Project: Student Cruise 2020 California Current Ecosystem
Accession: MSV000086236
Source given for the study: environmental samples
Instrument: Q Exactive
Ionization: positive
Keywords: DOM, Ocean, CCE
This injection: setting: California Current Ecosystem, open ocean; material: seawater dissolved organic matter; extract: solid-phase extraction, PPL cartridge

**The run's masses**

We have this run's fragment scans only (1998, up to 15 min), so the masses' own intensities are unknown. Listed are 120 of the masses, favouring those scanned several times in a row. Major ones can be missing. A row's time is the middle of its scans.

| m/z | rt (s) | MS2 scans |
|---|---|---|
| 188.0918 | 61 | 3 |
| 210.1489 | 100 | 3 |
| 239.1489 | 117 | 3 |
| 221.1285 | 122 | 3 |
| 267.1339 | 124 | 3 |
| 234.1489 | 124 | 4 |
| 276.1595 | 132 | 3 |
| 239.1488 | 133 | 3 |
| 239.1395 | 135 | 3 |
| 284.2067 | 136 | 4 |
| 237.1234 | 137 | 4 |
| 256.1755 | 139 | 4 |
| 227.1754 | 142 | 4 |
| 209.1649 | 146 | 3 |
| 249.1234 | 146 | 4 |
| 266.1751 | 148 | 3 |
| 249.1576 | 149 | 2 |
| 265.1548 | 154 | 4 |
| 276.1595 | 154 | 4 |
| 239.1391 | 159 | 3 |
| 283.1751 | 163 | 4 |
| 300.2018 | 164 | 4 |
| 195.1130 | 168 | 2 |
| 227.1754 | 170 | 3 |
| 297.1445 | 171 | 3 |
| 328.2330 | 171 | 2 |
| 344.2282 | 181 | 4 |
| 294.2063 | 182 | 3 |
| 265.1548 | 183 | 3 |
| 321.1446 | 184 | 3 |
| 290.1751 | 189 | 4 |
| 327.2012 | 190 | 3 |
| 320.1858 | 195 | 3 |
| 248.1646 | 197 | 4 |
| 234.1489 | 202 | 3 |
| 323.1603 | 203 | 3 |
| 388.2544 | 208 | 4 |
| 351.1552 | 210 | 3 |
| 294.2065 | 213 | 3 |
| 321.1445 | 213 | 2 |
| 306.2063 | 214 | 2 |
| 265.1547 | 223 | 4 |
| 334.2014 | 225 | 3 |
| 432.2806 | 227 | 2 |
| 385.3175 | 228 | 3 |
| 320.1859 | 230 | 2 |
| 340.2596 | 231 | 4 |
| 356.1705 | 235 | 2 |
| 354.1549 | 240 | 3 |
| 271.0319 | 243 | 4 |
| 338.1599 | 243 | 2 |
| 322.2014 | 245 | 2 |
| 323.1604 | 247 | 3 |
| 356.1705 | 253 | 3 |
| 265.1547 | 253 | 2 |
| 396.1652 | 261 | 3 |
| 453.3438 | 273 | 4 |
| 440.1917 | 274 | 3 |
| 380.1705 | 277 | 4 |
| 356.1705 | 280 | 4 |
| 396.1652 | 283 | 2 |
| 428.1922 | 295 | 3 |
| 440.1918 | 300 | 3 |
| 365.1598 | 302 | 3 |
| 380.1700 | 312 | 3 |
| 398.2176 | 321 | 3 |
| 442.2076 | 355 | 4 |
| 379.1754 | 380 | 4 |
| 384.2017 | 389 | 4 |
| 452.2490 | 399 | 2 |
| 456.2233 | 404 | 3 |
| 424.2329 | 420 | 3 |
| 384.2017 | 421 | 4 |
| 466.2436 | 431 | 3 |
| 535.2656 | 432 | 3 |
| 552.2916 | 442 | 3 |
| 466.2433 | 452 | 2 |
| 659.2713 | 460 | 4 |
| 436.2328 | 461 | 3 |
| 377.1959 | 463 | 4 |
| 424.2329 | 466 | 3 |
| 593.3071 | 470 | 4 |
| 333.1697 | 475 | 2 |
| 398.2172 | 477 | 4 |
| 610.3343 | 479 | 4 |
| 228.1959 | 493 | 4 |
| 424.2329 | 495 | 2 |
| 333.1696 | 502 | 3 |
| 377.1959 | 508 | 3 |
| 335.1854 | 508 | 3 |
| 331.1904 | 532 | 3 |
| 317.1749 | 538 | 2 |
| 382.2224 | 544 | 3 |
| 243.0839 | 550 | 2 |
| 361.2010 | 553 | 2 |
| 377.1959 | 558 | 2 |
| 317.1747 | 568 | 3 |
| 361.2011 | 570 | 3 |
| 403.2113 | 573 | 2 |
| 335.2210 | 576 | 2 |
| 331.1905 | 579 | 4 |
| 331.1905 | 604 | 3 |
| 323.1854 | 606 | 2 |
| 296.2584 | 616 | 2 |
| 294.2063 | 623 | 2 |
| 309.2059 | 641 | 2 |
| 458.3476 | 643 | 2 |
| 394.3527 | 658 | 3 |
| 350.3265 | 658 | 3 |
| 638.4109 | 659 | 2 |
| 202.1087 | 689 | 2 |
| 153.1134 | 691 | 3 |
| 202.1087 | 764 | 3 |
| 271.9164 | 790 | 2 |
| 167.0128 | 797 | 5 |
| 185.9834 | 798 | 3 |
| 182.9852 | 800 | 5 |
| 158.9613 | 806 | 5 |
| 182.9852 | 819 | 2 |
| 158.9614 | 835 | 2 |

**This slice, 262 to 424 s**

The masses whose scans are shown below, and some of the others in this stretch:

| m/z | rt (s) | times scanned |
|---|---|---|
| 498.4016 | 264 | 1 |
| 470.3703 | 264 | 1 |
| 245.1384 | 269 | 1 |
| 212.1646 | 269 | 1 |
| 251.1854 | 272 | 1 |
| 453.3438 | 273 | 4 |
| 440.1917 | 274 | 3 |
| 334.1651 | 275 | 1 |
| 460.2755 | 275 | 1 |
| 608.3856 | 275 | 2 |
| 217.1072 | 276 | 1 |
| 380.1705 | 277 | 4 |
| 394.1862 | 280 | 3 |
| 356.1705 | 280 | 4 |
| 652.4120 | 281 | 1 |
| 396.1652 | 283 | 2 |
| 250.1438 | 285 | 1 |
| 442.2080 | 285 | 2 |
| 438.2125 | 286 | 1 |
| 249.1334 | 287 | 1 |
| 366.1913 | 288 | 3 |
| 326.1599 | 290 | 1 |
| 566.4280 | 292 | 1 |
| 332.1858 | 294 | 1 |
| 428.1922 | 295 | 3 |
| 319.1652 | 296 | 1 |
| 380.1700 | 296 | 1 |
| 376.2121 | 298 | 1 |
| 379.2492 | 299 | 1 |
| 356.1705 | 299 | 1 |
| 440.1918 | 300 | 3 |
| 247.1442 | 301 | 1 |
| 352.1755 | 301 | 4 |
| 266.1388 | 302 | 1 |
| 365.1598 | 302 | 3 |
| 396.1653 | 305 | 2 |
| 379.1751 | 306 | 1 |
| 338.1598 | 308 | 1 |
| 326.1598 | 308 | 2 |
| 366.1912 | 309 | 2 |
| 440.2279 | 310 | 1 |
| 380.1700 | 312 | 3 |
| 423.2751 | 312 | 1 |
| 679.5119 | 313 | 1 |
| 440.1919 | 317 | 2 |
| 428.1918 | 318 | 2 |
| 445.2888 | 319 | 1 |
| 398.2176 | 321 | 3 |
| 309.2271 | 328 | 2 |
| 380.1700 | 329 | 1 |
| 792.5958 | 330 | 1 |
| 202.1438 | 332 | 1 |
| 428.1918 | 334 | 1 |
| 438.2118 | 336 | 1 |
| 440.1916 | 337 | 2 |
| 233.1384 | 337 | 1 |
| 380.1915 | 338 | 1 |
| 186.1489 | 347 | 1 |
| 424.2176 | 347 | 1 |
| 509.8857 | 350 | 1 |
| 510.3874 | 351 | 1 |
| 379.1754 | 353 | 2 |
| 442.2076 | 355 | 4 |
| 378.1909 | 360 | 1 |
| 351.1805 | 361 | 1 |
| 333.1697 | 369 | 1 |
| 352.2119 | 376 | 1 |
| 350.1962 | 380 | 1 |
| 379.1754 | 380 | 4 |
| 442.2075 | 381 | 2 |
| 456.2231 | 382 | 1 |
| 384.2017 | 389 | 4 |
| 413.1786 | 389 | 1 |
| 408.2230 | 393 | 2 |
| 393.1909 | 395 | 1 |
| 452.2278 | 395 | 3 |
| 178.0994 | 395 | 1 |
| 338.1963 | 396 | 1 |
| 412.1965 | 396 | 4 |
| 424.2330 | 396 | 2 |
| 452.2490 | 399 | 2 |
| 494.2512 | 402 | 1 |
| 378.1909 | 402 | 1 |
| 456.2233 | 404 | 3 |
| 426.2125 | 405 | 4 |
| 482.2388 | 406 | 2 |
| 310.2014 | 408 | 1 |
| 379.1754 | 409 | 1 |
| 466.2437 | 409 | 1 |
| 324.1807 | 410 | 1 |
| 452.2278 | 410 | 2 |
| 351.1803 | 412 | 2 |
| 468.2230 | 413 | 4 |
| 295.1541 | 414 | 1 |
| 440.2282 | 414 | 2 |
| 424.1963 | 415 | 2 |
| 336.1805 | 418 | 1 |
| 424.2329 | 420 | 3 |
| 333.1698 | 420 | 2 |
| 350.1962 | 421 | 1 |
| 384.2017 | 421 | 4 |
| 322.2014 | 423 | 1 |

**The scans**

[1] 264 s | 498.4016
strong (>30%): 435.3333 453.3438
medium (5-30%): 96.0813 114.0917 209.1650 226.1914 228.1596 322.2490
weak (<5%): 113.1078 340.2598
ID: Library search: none. Formula: undetermined. Small ions: 114.0917 C6H12NO+, 96.0813 C6H10N+.

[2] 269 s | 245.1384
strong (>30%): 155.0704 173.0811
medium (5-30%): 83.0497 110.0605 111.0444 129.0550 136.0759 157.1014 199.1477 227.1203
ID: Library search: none. Formula candidates: C12H21O5+ 0.42. Small ions: 155.0704 C8H11O3+, 136.0759 C8H10NO+, 129.0550 C6H9O3+, 111.0444 C6H7O2+, 110.0605 C6H8NO+, 83.0497 C5H7O+. Possible markers: 136.0759 (tyrosine immonium).

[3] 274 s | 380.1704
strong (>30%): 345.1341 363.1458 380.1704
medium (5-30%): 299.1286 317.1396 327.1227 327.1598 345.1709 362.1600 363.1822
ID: Ion formula C19H26NO7+; adduct and structure open. Estimated probability 1.00.
Peak assignments:
380.1704: C19H26NO7+ precursor
363.1458: C19H23O7+ (NH3 lost)
362.1600: C19H24NO6+ (H2O lost)
345.1341: C19H21O6+ (H2O + NH3 lost)
327.1227: C19H19O5+ (2 H2O + NH3 lost)
317.1396: C18H21O5+ (CH5NO2 lost)
299.1286: C18H19O4+

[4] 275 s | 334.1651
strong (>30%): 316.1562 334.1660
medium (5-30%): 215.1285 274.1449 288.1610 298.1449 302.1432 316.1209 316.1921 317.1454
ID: Ion formula C18H24NO5+; adduct and structure open. Estimated probability 0.99.
Peak assignments:
334.1660: C18H24NO5+ precursor
316.1562: C18H22NO4+ (H2O lost)
298.1449: C18H20NO3+ (2 H2O lost)
288.1610: C17H22NO3+ (CH2O2 lost)
274.1449: C16H20NO3+ (C2H4O2 lost)
215.1285: C11H19O4+ (C7H5NO lost)

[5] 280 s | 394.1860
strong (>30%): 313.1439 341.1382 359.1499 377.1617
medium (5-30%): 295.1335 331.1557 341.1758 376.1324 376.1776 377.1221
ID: Ion formula C20H28NO7+; adduct and structure open. Estimated probability 1.00.
Peak assignments:
377.1617: C20H25O7+ (NH3 lost)
376.1776: C20H26NO6+ (H2O lost)
359.1499: C20H23O6+ (H2O + NH3 lost)
341.1382: C20H21O5+ (2 H2O + NH3 lost)
331.1557: C19H23O5+ (CH5NO2 lost)
313.1439: C19H21O4+
295.1335: C19H19O3+

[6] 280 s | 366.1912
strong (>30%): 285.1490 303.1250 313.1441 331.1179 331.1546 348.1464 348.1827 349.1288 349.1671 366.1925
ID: Ion formula C19H28NO6+; adduct and structure open. Estimated probability 1.00.
Peak assignments:
366.1925: C19H28NO6+ precursor
348.1827: C19H26NO5+ (H2O lost)
331.1546: C19H23O5+ (H2O + NH3 lost)
313.1441: C19H21O4+ (2 H2O + NH3 lost)
285.1490: C18H21O3+

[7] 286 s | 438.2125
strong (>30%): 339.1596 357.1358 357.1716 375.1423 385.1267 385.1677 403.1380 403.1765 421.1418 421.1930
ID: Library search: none. Formula: undetermined. Mass differences fit H2O + NH3 to 403.1765.

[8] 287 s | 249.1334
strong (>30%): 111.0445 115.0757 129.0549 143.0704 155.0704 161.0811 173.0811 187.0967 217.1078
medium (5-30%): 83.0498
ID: Ion C11H21O6+, likely [M+H]+ of C11H20O6; structure open. Estimated probability 0.99.
Possible structures for C11H20O6 [M+H]+ (probability):
0.13 6-O-[2-(2-hydroxyethoxy)ethyl] 1-O-methyl hexanedioate, COC(=O)CCCCC(=O)OCCOCCO (in silico)
0.04 O=C(O)CCCCCC(=O)OCCOCCO (in silico)
0.83 other
Peak assignments:
217.1078: C10H17O5+ (CH4O lost)
187.0967: C9H15O4+ (C2H6O2 lost)
173.0811: C8H13O4+ (C3H8O2 lost)
161.0811: C7H13O4+ (C4H8O2 lost)
155.0704: C8H11O3+
143.0704: C7H11O3+ (C4H10O3 lost)
129.0549: C6H9O3+ (C5H12O3 lost)
115.0757: C6H11O2+ (C5H10O4 lost)
111.0445: C6H7O2+
83.0498: C5H7O+ (C6H14O5 lost)

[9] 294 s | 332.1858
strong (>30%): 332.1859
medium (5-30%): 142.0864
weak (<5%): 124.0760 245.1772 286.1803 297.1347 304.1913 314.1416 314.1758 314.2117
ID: Ion formula C19H26NO4+; adduct and structure open. Estimated probability 0.98.
Peak assignments:
332.1859: C19H26NO4+ precursor
314.1758: C19H24NO3+ (H2O lost)
304.1913: C18H26NO3+ (CO lost)
286.1803: C18H24NO2+ (CH2O2 lost)
245.1772: C16H23NO+•
142.0864: C7H12NO2+ (C12H14O2 lost)
124.0760: C7H10NO+

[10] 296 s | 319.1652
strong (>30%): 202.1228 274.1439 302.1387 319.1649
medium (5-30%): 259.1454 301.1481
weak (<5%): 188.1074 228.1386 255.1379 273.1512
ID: Best ion formula, uncertain: C17H23N2O4+. Estimated probability 0.80.
Peak assignments:
319.1649: C17H23N2O4+ precursor
302.1387: C17H20NO4+ (NH3 lost)
274.1439: C16H20NO3+ (CH3NO lost)
259.1454: C15H19N2O2+ (C2H4O2 lost)
228.1386: C15H18NO+ (C2H5NO3 lost)
202.1228: C13H16NO+ (C4H7NO3 lost)
188.1074: C12H14NO+ (C5H9NO3 lost)

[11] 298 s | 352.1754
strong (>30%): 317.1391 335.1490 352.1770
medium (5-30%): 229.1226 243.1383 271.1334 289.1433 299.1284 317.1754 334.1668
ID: Ion formula C18H26NO6+; adduct and structure open. Estimated probability 1.00.
Peak assignments:
352.1770: C18H26NO6+ precursor
335.1490: C18H23O6+ (NH3 lost)
334.1668: C18H24NO5+ (H2O lost)
317.1391: C18H21O5+ (H2O + NH3 lost)
299.1284: C18H19O4+ (2 H2O + NH3 lost)
289.1433: C17H21O4+ (CH5NO2 lost)
271.1334: C17H19O3+
243.1383: C16H19O2+ (C2H7NO4 lost)
229.1226: C15H17O2+ (C3H9NO4 lost)

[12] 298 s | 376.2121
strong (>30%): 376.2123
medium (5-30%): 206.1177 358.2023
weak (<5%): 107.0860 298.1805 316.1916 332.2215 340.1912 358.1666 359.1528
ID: Ion formula C21H30NO5+; adduct and structure open. Estimated probability 1.00.
Peak assignments:
376.2123: C21H30NO5+ precursor
358.2023: C21H28NO4+ (H2O lost)
340.1912: C21H26NO3+ (2 H2O lost)
316.1916: C19H26NO3+ (C2H4O2 lost)
298.1805: C19H24NO2+ (C2H6O3 lost)
206.1177: C12H16NO2+ (C9H14O3 lost)
107.0860: C8H11+

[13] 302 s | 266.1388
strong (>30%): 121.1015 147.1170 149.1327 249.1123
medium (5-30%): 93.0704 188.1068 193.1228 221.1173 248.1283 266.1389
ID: Ion formula C14H20NO4+; adduct and structure open. Estimated probability 0.99.
Peak assignments:
266.1389: C14H20NO4+ precursor
249.1123: C14H17O4+ (NH3 lost)
248.1283: C14H18NO3+ (H2O lost)
221.1173: C13H17O3+ (CH3NO lost)
193.1228: C12H17O2+ (C2H3NO2 lost)
188.1068: C12H14NO+ (C2H6O3 lost)
149.1327: C11H17+ (C3H3NO4 lost)
147.1170: C11H15+ (C3H5NO4 lost)
121.1015: C9H13+ (C5H7NO4 lost)
93.0704: C7H9+ (C7H11NO4 lost)

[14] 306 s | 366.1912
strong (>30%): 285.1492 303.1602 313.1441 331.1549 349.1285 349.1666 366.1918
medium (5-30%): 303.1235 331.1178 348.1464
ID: Ion formula C19H28NO6+; adduct and structure open. Estimated probability 1.00.
Peak assignments:
366.1918: C19H28NO6+ precursor
349.1666: C19H25O6+ (NH3 lost)
331.1549: C19H23O5+ (H2O + NH3 lost)
313.1441: C19H21O4+ (2 H2O + NH3 lost)
303.1602: C18H23O4+ (CH5NO2 lost)
303.1235: C17H19O5+
285.1492: C18H21O3+

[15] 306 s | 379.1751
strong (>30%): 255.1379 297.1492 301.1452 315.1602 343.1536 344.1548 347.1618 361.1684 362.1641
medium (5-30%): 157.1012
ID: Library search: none. Formula: undetermined. Mass differences fit CH2O2 + H2O to 315.1602. Small ions: 157.1012 C12H13+.

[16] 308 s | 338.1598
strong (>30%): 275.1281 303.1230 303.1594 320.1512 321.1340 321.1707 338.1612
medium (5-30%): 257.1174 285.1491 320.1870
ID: Ion formula C17H24NO6+; adduct and structure open. Estimated probability 1.00.
Peak assignments:
338.1612: C17H24NO6+ precursor
321.1340: C17H21O6+ (NH3 lost)
320.1512: C17H22NO5+ (H2O lost)
303.1230: C17H19O5+ (H2O + NH3 lost)
275.1281: C16H19O4+ (CH5NO2 lost)
257.1174: C16H17O3+

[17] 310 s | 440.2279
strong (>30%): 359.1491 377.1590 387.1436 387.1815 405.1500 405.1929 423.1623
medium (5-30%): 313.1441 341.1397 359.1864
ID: Ion C22H34NO8+, likely [M+NH4]+ of C22H30O8; structure open.

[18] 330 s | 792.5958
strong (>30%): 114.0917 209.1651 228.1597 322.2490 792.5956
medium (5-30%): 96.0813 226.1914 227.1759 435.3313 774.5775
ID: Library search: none. Formula: undetermined. Small ions: 114.0917 C6H12NO+, 96.0813 C6H10N+.

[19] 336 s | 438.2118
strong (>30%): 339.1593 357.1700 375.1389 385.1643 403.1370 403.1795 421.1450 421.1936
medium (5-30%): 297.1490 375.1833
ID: Ion C22H32NO8+, likely [M+NH4]+ of C22H28O8; structure open. Estimated probability 0.96.
Peak assignments:
385.1643: C22H25O6+ (2 H2O + NH3 lost)
357.1700: C21H25O5+
339.1593: C21H23O4+
297.1490: C19H21O3+

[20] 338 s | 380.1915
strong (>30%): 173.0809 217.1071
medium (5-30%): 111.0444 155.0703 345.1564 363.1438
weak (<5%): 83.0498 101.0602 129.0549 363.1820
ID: [M+NH4]+ of C16H26O9, probably O=C(O)CCCCC(=O)OCCOCCOC(=O)CCCCC(=O)O. Estimated probability 0.79. Likely class: Carboxylic acids and derivatives.
Possible structures for C16H26O9 [M+NH4]+ (probability):
0.79 O=C(O)CCCCC(=O)OCCOCCOC(=O)CCCCC(=O)O
0.21 other
Peak assignments:
345.1564: C16H25O8+ (H2O + NH3 lost)
217.1071: C10H17O5+ from *CCOCCOC(=O)CCCCC(=O)O
173.0809: C8H13O4+ from *CCOC(=O)CCCCC(=O)O
155.0703: C8H11O3+
129.0549: C6H9O3+ from *C(=O)CCCCC(=O)O
111.0444: C6H7O2+

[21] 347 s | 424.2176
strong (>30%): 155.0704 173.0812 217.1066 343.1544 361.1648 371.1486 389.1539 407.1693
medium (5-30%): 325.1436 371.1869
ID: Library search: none. Formula: undetermined. Small ions: 155.0704 C8H11O3+.

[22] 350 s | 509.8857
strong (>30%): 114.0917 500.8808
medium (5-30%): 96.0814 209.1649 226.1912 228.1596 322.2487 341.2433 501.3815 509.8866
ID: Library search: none. Formula: undetermined. Small ions: 114.0917 C6H12NO+, 96.0814 C6H10N+.

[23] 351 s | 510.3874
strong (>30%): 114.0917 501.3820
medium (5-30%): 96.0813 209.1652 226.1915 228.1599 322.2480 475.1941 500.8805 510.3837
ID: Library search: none. Formula: undetermined. Small ions: 114.0917 C6H12NO+, 96.0813 C6H10N+.

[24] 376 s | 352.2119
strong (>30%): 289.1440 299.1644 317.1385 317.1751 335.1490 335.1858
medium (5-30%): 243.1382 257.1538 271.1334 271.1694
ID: Ion C19H30NO5+, likely [M+NH4]+ of C19H26O5; structure open. Estimated probability 0.96.
Peak assignments:
335.1858: C19H27O5+ (NH3 lost)
317.1751: C19H25O4+ (H2O + NH3 lost)
299.1644: C19H23O3+ (2 H2O + NH3 lost)
289.1440: C17H21O4+
271.1694: C18H23O2+
271.1334: C17H19O3+
257.1538: C17H21O2+
243.1382: C16H19O2+

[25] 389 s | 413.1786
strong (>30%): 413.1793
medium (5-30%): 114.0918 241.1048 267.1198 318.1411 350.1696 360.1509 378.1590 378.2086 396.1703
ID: Ion formula C18H30NaO9+; adduct and structure open. Another ion of the same compound would help confirm this.

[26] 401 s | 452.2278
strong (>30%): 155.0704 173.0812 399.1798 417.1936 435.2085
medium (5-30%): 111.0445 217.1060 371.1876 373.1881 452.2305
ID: Ion C23H34NO8+, likely [M+NH4]+ of C23H30O8; structure open. Estimated probability 0.82.
Peak assignments:
452.2305: C23H34NO8+ precursor
417.1936: C23H29O7+ (H2O + NH3 lost)
373.1881: C18H29O8+ (C5H5N lost)
371.1876: C22H27O5+
173.0812: C8H13O4+
155.0704: C8H11O3+
111.0445: C6H7O2+

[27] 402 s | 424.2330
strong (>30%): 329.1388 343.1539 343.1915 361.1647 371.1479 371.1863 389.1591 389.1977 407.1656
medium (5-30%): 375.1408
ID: Ion C22H34NO7+, likely [M+NH4]+ of C22H30O7; structure open. Estimated probability 0.88.
Peak assignments:
389.1977: C22H29O6+ (H2O + NH3 lost)
371.1863: C22H27O5+ (2 H2O + NH3 lost)
361.1647: C20H25O6+
343.1915: C21H27O4+
343.1539: C20H23O5+
329.1388: C19H21O5+

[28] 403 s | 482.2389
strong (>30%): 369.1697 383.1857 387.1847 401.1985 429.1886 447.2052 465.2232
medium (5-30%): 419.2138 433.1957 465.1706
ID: Ion C24H36NO9+, likely [M+NH4]+ of C24H32O9; structure open. Estimated probability 0.91.
Peak assignments:
401.1985: C23H29O6+
383.1857: C23H27O5+
369.1697: C22H25O5+

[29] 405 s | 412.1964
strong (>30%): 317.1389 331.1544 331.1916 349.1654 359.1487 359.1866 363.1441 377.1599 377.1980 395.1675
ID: Ion formula C20H30NO8+; adduct and structure open. This scan alone may not settle the call. Estimated probability 0.95.
Peak assignments:
377.1599: C20H25O7+ (H2O + NH3 lost)
363.1441: C19H23O7+
359.1487: C20H23O6+ (2 H2O + NH3 lost)
349.1654: C19H25O6+ (CH5NO2 lost)
331.1544: C19H23O5+
317.1389: C18H21O5+

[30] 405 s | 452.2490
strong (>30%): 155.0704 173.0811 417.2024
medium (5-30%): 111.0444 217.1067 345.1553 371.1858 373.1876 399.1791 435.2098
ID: Best ion formula, uncertain: C20H38NO10+. Estimated probability 0.81.
Possible structures for C20H34O10 [M+NH4]+ (probability):
0.18 CC1OC(OC2CCCCC2OCCCCCC(C(=O)O)C(=O)O)C(O)C(O)C1O
0.07 bis[2-[2-(oxiran-2-ylmethoxy)ethoxy]ethyl] hexanedioate, O=C(CCCCC(=O)OCCOCCOCC1CO1)OCCOCCOCC1CO1
0.75 other
Peak assignments:
373.1876: C18H29O8+
173.0811: C8H13O4+
155.0704: C8H11O3+
111.0444: C6H7O2+

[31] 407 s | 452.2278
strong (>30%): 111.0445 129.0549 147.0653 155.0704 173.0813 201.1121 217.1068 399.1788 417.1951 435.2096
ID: Best ion formula, uncertain: C23H34NO8+. This scan alone may not settle the call. Estimated probability 0.75.
Peak assignments:
217.1068: C10H17O5+
201.1121: C10H17O4+
173.0813: C8H13O4+
155.0704: C8H11O3+
147.0653: C6H11O4+
129.0549: C6H9O3+
111.0445: C6H7O2+

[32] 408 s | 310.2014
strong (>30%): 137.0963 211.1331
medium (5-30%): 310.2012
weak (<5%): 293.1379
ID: Ion formula C17H28NO4+; adduct and structure open. Estimated probability 1.00.
Peak assignments:
310.2012: C17H28NO4+ precursor
211.1331: C12H19O3+ (C5H9NO lost)
137.0963: C9H13O+ (C8H15NO3 lost)

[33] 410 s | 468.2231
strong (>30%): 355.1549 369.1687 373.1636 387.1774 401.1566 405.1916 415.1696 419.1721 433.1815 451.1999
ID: Ion formula C23H34NO9+; adduct and structure open. This scan alone may not settle the call.

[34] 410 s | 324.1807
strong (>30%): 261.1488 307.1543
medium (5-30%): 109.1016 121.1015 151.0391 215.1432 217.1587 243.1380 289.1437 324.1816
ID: Ion C17H26NO5+, likely [M+NH4]+ of C17H22O5; structure open. Estimated probability 0.99.
Peak assignments:
324.1816: C17H26NO5+ precursor
307.1543: C17H23O5+ (NH3 lost)
289.1437: C17H21O4+ (H2O + NH3 lost)
261.1488: C16H21O3+ (CH5NO2 lost)
243.1380: C16H19O2+
217.1587: C15H21O+ (C2H5NO4 lost)
215.1432: C15H19O+ (C2H7NO4 lost)
151.0391: C8H7O3+ (C9H19NO2 lost)
121.1015: C9H13+
109.1016: C8H13+

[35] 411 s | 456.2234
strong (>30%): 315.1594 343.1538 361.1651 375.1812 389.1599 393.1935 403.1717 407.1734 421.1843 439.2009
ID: Ion C22H34NO9+, likely [M+NH4]+ of C22H30O9; structure open. Estimated probability 0.94.
Peak assignments:
393.1935: C21H29O7+ (CH5NO2 lost)
389.1599: C21H25O7+
375.1812: C21H27O6+
361.1651: C20H25O6+
343.1538: C20H23O5+
315.1594: C19H23O4+

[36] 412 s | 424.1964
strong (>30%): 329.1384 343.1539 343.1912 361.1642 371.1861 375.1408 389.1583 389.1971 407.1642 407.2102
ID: Ion C21H30NO8+, likely [M+NH4]+ of C21H26O8; structure open.

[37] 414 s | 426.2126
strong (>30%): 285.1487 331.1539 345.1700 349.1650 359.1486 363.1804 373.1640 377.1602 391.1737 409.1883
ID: Ion C21H32NO8+, likely [M+NH4]+ of C21H28O8; structure open. Estimated probability 0.97.
Peak assignments:
409.1883: C21H29O8+ (NH3 lost)
377.1602: C20H25O7+
363.1804: C20H27O6+ (CH5NO2 lost)
349.1650: C19H25O6+ (C2H7NO2 lost)
345.1700: C20H25O5+
331.1539: C19H23O5+
285.1487: C18H21O3+

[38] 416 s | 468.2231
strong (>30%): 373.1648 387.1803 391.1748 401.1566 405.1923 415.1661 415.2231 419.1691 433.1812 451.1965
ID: Ion C23H34NO9+, likely [M+NH4]+ of C23H30O9; structure open. Estimated probability 0.96.
Peak assignments:
451.1965: C23H31O9+ (NH3 lost)
405.1923: C22H29O7+ (CH5NO2 lost)
387.1803: C22H27O6+
373.1648: C21H25O6+

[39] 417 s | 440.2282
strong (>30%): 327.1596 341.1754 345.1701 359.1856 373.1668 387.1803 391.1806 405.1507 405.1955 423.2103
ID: Ion C22H34NO8+, likely [M+NH4]+ of C22H30O8; structure open. Estimated probability 0.96.
Peak assignments:
387.1803: C22H27O6+ (2 H2O + NH3 lost)
373.1668: C21H25O6+
359.1856: C21H27O5+
345.1701: C20H25O5+
341.1754: C21H25O4+
327.1596: C20H23O4+

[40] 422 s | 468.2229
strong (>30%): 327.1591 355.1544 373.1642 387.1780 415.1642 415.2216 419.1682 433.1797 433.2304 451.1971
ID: Ion formula C23H34NO9+; adduct and structure open. This scan alone may not settle the call. Estimated probability 0.96.
Peak assignments:
451.1971: C23H31O9+ (NH3 lost)
415.2216: C20H33NO8+•
355.1544: C21H23O5+
327.1591: C20H23O4+

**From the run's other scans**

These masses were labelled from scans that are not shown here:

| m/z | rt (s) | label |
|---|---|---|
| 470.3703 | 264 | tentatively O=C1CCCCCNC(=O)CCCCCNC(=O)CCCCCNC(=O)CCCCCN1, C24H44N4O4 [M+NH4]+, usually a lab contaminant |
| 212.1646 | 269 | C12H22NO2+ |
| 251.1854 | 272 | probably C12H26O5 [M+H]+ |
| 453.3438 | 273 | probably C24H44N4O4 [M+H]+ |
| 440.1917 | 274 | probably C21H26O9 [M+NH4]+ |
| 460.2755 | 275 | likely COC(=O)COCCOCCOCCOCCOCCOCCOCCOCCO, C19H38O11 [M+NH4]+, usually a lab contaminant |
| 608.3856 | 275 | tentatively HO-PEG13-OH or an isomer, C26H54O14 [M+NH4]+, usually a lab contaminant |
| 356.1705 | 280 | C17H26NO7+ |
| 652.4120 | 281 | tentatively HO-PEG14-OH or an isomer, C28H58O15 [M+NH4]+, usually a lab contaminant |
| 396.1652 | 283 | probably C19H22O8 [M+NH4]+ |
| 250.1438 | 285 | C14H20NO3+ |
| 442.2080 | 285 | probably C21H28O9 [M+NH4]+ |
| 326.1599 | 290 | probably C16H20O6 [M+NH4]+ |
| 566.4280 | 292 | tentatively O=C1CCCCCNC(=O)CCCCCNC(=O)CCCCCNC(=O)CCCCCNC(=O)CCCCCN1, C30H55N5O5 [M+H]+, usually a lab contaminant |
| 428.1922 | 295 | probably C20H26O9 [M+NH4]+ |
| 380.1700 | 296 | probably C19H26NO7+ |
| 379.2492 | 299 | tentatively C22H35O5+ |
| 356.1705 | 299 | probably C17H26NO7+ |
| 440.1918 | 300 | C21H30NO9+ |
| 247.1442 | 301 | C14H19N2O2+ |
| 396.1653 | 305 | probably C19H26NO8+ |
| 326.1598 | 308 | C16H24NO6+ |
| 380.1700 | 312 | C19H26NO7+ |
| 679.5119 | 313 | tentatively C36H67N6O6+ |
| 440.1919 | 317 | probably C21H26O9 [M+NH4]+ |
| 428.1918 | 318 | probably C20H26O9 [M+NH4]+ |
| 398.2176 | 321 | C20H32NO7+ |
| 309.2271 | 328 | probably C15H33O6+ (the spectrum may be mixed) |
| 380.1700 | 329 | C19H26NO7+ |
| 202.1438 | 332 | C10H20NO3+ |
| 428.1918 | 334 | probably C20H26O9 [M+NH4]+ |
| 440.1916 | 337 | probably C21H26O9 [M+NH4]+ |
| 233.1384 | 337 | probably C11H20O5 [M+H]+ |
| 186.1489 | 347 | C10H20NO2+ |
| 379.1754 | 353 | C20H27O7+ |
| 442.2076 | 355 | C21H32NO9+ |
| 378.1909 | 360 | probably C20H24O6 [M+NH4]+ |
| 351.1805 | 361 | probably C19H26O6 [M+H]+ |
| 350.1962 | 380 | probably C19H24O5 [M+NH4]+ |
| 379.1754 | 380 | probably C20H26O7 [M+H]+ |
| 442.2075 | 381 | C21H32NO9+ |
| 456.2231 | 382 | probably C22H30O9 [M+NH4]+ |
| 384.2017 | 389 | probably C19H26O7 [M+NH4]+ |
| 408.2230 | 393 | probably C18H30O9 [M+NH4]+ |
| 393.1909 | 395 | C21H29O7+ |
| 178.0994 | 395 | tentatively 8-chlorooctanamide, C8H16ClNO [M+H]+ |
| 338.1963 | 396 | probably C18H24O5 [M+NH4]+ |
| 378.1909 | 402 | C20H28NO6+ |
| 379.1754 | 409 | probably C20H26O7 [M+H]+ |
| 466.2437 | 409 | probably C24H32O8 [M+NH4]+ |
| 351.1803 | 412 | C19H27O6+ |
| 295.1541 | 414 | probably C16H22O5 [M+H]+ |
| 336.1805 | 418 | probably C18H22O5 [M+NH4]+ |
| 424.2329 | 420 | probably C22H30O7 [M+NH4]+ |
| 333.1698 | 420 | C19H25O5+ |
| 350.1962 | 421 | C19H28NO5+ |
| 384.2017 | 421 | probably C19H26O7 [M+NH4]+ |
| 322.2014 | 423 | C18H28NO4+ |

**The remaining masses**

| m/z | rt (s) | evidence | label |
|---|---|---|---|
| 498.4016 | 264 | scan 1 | no label |
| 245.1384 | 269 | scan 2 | no label |
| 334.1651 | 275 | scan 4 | C18H24NO5+ |
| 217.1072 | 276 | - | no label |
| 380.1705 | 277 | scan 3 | C19H26NO7+ |
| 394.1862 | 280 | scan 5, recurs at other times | C20H28NO7+ (perhaps background, or a peak's tail) |
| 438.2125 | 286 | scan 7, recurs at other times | no label (perhaps background, or a peak's tail) |
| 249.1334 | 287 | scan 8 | probably C11H20O6 [M+H]+ |
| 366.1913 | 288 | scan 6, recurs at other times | C19H28NO6+ (perhaps background, or a peak's tail) |
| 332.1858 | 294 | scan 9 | C19H26NO4+ |
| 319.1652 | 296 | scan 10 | tentatively C17H23N2O4+ |
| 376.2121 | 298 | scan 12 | C21H30NO5+ |
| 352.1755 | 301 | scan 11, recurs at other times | C18H26NO6+ (perhaps background, or a peak's tail) |
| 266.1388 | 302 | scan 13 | C14H20NO4+ |
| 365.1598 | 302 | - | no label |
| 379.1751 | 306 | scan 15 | no label |
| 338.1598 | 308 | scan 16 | C17H24NO6+ |
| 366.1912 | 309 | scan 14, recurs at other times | C19H28NO6+ (perhaps background, or a peak's tail) |
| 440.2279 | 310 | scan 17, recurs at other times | probably C22H30O8 [M+NH4]+ (perhaps background, or a peak's tail) |
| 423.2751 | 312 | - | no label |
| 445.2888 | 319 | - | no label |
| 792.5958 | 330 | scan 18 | no label |
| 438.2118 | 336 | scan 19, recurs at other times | probably C22H28O8 [M+NH4]+ (perhaps background, or a peak's tail) |
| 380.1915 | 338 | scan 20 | likely O=C(O)CCCCC(=O)OCCOCCOC(=O)CCCCC(=O)O, C16H26O9 [M+NH4]+, usually a lab contaminant |
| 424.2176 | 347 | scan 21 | no label |
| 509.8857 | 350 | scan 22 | no label |
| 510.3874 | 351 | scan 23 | no label |
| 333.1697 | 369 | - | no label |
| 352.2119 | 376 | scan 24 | probably C19H26O5 [M+NH4]+ |
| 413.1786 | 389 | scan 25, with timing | probably [M+Na]+ of the molecule that gives 408.2230 (C18H30O9) |
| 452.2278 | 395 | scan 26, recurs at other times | probably C23H30O8 [M+NH4]+ (perhaps background, or a peak's tail) |
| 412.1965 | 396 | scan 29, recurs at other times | probably C20H30NO8+ (perhaps background, or a peak's tail) |
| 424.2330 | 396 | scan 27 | probably C22H30O7 [M+NH4]+ |
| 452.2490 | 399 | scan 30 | tentatively C20H38NO10+ |
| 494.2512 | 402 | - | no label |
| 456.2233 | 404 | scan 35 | probably C22H30O9 [M+NH4]+ |
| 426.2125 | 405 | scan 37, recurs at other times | probably C21H28O8 [M+NH4]+ (perhaps background, or a peak's tail) |
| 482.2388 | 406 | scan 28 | probably C24H32O9 [M+NH4]+ |
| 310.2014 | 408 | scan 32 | C17H28NO4+ |
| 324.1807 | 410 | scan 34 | probably C17H22O5 [M+NH4]+ |
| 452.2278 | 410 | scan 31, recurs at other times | tentatively C23H34NO8+ (perhaps background, or a peak's tail) |
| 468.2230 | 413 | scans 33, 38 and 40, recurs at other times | probably C23H30O9 [M+NH4]+ (perhaps background, or a peak's tail) |
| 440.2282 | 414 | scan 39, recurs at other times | probably C22H30O8 [M+NH4]+ (perhaps background, or a peak's tail) |
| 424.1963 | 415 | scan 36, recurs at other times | probably C21H26O8 [M+NH4]+ (perhaps background, or a peak's tail) |

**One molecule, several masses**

- At 393 s, 2 masses probably come from one molecule, C18H30O9: 408.2230 [M+NH4]+ and 413.1786 [M+Na]+.